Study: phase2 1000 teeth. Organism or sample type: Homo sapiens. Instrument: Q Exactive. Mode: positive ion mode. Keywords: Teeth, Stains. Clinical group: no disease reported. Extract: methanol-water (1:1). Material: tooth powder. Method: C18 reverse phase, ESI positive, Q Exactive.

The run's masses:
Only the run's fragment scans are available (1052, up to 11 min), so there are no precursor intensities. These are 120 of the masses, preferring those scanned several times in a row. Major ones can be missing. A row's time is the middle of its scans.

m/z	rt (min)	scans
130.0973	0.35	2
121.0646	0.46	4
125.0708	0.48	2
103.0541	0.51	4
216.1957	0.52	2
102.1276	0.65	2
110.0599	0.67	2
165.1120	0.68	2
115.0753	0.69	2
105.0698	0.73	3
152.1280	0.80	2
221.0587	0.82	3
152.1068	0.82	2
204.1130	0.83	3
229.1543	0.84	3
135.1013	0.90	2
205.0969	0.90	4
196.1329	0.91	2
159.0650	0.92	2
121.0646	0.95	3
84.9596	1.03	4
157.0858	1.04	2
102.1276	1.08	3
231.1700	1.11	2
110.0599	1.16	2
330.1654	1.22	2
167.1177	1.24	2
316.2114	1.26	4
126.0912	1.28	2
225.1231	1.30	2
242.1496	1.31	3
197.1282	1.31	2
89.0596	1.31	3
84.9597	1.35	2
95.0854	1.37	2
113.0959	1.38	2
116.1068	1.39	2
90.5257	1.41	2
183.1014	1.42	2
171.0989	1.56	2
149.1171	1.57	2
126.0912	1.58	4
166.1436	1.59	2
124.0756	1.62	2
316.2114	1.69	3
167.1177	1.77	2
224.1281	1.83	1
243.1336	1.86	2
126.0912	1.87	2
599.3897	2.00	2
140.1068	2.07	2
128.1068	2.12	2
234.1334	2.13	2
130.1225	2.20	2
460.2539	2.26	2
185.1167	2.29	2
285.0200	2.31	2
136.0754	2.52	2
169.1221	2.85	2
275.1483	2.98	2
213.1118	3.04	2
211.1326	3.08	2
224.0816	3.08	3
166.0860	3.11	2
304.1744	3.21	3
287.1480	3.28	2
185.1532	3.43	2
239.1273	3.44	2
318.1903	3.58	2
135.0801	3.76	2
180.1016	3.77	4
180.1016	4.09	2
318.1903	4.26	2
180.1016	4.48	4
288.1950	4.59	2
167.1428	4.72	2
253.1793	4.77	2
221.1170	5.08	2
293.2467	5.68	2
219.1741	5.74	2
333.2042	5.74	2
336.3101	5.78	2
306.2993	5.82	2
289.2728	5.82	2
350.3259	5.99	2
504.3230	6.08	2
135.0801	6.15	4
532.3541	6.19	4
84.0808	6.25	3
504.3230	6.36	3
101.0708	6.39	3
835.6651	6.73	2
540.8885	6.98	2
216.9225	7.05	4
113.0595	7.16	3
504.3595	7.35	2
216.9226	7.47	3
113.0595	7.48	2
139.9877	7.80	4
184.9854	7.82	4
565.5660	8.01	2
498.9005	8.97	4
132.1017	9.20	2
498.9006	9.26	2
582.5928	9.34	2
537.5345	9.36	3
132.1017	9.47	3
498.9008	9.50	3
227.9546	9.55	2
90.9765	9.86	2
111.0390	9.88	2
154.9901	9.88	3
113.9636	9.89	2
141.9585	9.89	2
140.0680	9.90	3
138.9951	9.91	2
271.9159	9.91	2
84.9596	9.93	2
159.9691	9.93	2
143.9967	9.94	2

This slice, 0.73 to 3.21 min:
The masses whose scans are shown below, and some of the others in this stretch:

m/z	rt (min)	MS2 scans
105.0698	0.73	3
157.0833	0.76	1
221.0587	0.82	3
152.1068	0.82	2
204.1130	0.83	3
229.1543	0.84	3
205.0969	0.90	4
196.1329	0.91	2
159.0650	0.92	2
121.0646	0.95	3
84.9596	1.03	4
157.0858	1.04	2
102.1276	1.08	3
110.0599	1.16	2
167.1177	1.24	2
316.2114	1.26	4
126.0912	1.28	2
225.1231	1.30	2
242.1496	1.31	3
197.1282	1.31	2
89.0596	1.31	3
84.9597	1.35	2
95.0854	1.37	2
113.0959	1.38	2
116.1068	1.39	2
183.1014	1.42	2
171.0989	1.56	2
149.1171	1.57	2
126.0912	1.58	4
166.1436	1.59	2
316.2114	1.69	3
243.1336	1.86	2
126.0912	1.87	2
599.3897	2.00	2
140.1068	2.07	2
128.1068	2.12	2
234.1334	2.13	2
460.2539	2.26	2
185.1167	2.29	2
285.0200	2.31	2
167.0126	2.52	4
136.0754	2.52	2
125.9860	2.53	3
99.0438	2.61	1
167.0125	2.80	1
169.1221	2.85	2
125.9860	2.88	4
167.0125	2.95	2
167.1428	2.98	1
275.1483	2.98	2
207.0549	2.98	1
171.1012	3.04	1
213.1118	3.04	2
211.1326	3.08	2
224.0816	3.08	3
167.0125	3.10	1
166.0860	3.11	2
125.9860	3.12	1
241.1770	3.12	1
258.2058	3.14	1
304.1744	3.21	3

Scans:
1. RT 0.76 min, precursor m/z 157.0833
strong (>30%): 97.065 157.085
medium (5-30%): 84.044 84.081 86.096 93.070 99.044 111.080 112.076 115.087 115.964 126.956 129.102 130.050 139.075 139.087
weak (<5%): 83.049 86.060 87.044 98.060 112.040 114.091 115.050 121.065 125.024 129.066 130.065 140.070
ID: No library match. Formula: undetermined. Low-mass fragments fit 115.087 C5H11N2O+, 112.076 C6H10NO+, 99.044 C5H7O2+, 84.081 C5H10N+, 84.044 C4H6NO+.

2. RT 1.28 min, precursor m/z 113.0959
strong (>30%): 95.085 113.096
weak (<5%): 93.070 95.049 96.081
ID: C7H13O+; most likely C7H12O as [M+H]+. No structure assigned. Estimated probability 0.88. Class: Organooxygen compounds.
Candidates for C7H12O [M+H]+, with the chance of each:
  2-methylcyclohexanone, CC1CCCCC1=O, p=0.43
  5-Methyl-5-hexen-2-one, C=C(C)CCC(C)=O, p=0.10
  4-Heptenal, CCC=CCCC=O, p=0.09
  hept-4-en-2-one, CCC=CCC(C)=O, p=0.09
  5-methylhex-4-enal, CC(C)=CCCC=O, p=0.04
  not listed, p=0.25
Peak assignments:
  m/z 95.085 C7H11+ (loss of H2O)
  m/z 113.096 C7H13O+ (precursor)

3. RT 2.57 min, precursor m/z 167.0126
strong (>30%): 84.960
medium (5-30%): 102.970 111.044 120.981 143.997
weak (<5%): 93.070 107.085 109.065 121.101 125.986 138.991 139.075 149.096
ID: Likely inorganic or metal-containing ion. Estimated probability 0.80.

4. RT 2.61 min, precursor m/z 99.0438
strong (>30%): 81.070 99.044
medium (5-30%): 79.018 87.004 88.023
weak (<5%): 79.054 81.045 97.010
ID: C5H7O2+; most likely C5H6O2 as [M+H]+. No structure assigned.

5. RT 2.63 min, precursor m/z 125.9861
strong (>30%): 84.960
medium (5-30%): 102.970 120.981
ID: Probably not a sample metabolite as such: calcium adduct ion, CaC3H4NO2+. Estimated probability 0.65.

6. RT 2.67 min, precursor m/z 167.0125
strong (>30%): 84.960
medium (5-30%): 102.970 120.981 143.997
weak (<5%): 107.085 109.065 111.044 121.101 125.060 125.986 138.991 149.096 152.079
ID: Likely inorganic or metal-containing ion. Estimated probability 0.80.

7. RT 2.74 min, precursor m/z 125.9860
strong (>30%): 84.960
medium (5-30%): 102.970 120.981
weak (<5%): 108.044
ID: Probably not a sample metabolite as such: calcium adduct ion, CaC3H4NO2+. Estimated probability 0.65.

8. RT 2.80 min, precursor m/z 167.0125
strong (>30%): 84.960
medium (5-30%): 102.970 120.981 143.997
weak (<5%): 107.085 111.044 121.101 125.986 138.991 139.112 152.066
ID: Likely inorganic or metal-containing ion. Estimated probability 0.80.

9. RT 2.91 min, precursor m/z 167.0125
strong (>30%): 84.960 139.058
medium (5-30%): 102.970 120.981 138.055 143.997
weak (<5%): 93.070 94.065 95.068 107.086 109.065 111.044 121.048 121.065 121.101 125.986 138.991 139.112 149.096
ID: Probably not a sample metabolite as such: calcium adduct ion, CaC5H7N2O2+. Estimated probability 0.83.

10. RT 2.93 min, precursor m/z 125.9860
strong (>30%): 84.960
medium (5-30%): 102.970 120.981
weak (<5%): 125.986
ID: Probably not a sample metabolite as such: calcium adduct ion, CaC3H4NO2+. Estimated probability 0.65.

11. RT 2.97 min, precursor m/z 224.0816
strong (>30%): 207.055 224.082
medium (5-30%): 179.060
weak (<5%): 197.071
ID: [M+H]+ of C13H9N3O, probably phenazine-1-carboxamide, NC(=O)c1cccc2nc3ccccc3nc12. Estimated probability 0.86. Class: Diazanaphthalenes.
Candidates for C13H9N3O [M+H]+, with the chance of each:
  phenazine-1-carboxamide, NC(=O)c1cccc2nc3ccccc3nc12, p=0.86
  not listed, p=0.14
Peak assignments:
  m/z 179.060 C12H7N2+ (loss of CH3NO)
  m/z 207.055 C13H7N2O+ (loss of NH3)
  m/z 224.082 C13H10N3O+ (precursor)

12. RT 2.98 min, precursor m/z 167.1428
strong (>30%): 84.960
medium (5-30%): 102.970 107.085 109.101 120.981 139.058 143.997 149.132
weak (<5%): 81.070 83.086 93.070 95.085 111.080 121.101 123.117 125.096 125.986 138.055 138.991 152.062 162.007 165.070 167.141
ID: Composition C11H19O+; not identified further. Much of the strong signal is not assigned to this ion.

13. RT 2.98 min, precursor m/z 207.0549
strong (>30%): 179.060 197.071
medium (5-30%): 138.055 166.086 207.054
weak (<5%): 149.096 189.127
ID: [M+H-H2O]+ of C13H8N2O2, probably phenazine-1-carboxylic acid, O=C(O)c1cccc2nc3ccccc3nc12. Estimated probability 0.87.
Candidates for C13H8N2O2 [M+H-H2O]+, with the chance of each:
  phenazine-1-carboxylic acid, O=C(O)c1cccc2nc3ccccc3nc12, p=0.87
  not listed, p=0.13
Peak assignments:
  m/z 179.060 C12H7N2+ (loss of CO)
  m/z 207.054 C13H7N2O+ (precursor)

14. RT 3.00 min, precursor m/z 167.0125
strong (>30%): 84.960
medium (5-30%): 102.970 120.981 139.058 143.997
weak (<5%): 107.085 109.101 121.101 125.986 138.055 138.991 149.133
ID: Likely inorganic or metal-containing ion. Estimated probability 0.80.

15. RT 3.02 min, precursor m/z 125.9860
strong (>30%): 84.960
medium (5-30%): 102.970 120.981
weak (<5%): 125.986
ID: Probably not a sample metabolite as such: calcium adduct ion, CaC3H4NO2+. Estimated probability 0.65.

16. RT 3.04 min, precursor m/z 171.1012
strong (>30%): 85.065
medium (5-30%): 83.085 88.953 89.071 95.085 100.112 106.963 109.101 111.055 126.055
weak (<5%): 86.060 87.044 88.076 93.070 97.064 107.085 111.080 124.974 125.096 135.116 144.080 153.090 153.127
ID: C9H15O3+; most likely C9H14O3 as [M+H]+. No structure assigned. Estimated probability 0.74.
Peak assignments:
  m/z 83.085 C6H11+ (loss of C3H4O3)
  m/z 85.065 C5H9O+ (loss of C4H6O2)
  m/z 95.085 C7H11+ (loss of C2H4O3)
  m/z 109.101 C8H13+ (loss of CH2O3)
  m/z 111.080 C7H11O+ (loss of C2H4O2)

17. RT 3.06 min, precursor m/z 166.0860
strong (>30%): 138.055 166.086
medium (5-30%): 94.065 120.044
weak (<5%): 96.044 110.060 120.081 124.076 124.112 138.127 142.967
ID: [M+H]+ of C9H11NO2; best candidate, uncertain: benzocaine, CCOC(=O)c1ccc(N)cc1. Estimated probability 0.67.
Candidates for C9H11NO2 [M+H]+, with the chance of each:
  benzocaine, CCOC(=O)c1ccc(N)cc1, p=0.67
  Ethyl 3-aminobenzoate, CCOC(=O)c1cccc(N)c1, p=0.10
  not listed, p=0.23
Peak assignments:
  m/z 94.065 C6H8N+ (loss of C3H4O2)
  m/z 120.044 C7H6NO+ (loss of C2H6O)
  m/z 138.055 C7H8NO2+ (loss of C2H4)
  m/z 166.086 C9H12NO2+ (precursor)

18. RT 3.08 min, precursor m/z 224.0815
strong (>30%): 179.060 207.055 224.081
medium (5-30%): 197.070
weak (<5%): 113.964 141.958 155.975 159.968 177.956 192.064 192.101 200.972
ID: [M+H]+ of C13H9N3O, probably phenazine-1-carboxamide, NC(=O)c1cccc2nc3ccccc3nc12. Estimated probability 0.86. Class: Diazanaphthalenes.
Candidates for C13H9N3O [M+H]+, with the chance of each:
  phenazine-1-carboxamide, NC(=O)c1cccc2nc3ccccc3nc12, p=0.86
  not listed, p=0.14
Peak assignments:
  m/z 179.060 C12H7N2+ (loss of CH3NO)
  m/z 197.070 C12H9N2O+ (loss of HCN)
  m/z 207.055 C13H7N2O+ (loss of NH3)
  m/z 224.081 C13H10N3O+ (precursor)

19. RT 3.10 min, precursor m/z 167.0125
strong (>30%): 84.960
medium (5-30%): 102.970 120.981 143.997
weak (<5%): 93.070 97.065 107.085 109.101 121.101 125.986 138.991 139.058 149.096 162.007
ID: Likely inorganic or metal-containing ion. Estimated probability 0.80.

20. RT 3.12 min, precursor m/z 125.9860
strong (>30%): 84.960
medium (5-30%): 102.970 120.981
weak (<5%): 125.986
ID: Probably not a sample metabolite as such: calcium adduct ion, CaC3H4NO2+. Estimated probability 0.65.

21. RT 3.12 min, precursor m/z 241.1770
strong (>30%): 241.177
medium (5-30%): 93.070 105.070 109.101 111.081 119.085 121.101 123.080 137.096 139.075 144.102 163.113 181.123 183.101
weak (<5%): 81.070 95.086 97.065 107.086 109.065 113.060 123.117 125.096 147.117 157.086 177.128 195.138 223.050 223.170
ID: Tentative composition C12H26NaO3+. This scan alone may not settle the call.

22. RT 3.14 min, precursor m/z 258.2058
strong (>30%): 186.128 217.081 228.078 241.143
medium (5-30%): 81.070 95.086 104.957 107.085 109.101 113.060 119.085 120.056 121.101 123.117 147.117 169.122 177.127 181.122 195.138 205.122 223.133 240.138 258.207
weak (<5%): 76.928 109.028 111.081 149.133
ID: Composition C14H28NO3+; not identified further. This scan alone may not settle the call. Much of the strong signal is not assigned to this ion.

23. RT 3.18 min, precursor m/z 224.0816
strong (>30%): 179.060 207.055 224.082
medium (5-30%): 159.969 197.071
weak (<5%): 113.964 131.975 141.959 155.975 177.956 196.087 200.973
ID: [M+H]+ of C13H9N3O, probably phenazine-1-carboxamide, NC(=O)c1cccc2nc3ccccc3nc12. Estimated probability 0.86. Class: Diazanaphthalenes.
Candidates for C13H9N3O [M+H]+, with the chance of each:
  phenazine-1-carboxamide, NC(=O)c1cccc2nc3ccccc3nc12, p=0.86
  not listed, p=0.14
Peak assignments:
  m/z 179.060 C12H7N2+ (loss of CH3NO)
  m/z 197.071 C12H9N2O+ (loss of HCN)
  m/z 207.055 C13H7N2O+ (loss of NH3)
  m/z 224.082 C13H10N3O+ (precursor)

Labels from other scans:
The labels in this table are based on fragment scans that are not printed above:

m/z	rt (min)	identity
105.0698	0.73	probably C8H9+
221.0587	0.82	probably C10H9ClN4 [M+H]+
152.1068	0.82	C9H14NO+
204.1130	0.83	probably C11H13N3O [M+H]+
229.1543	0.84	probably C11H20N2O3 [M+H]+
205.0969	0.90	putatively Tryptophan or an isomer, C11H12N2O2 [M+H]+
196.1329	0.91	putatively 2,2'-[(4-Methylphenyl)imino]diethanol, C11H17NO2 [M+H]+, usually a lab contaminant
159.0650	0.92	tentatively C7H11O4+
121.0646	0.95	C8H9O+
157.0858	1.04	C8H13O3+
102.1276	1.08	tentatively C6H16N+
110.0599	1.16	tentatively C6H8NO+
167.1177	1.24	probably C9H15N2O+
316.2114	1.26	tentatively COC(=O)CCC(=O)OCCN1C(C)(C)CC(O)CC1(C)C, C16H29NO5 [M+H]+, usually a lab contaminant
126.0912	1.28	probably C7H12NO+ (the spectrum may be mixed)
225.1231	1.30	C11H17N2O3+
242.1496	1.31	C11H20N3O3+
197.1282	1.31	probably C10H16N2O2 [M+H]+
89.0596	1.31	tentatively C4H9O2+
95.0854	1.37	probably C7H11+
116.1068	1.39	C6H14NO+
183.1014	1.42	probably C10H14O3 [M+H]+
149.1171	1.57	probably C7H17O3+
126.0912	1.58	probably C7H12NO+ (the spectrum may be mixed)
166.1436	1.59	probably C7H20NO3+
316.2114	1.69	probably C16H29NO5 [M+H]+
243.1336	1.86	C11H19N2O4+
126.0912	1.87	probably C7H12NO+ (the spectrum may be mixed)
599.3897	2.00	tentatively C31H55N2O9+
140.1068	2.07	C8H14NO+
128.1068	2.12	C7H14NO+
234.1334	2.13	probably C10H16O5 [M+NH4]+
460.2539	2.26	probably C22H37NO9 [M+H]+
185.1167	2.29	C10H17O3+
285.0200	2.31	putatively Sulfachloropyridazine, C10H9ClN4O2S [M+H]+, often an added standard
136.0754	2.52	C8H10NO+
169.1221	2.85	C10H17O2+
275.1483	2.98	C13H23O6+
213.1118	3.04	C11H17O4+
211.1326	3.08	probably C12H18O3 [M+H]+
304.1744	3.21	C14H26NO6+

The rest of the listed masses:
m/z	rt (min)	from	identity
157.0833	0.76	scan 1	unlabelled
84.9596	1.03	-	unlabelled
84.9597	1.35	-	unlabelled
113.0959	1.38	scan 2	probably C7H12O [M+H]+
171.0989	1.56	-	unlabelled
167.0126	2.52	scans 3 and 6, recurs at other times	probably an inorganic or metal-containing ion (perhaps background, or a peak's tail)
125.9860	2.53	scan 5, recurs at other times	probably a calcium adduct ion (perhaps background, or a peak's tail)
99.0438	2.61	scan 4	probably C5H6O2 [M+H]+
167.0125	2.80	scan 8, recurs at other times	probably an inorganic or metal-containing ion (perhaps background, or a peak's tail)
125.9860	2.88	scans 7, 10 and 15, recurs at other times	probably a calcium adduct ion (perhaps background, or a peak's tail)
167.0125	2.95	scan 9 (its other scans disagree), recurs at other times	probably a calcium adduct ion (perhaps background, or a peak's tail)
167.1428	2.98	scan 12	probably C11H19O+ (the spectrum may be mixed)
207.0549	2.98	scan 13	likely phenazine-1-carboxylic acid, C13H8N2O2 [M+H-H2O]+
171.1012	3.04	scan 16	probably C9H14O3 [M+H]+
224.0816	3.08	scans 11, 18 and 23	likely phenazine-1-carboxamide, C13H9N3O [M+H]+
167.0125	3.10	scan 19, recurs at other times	probably an inorganic or metal-containing ion (perhaps background, or a peak's tail)
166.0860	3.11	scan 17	tentatively benzocaine, C9H11NO2 [M+H]+
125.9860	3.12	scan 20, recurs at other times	probably a calcium adduct ion (perhaps background, or a peak's tail)
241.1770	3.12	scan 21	tentatively C12H26NaO3+
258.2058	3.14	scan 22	probably C14H28NO3+ (the spectrum may be mixed)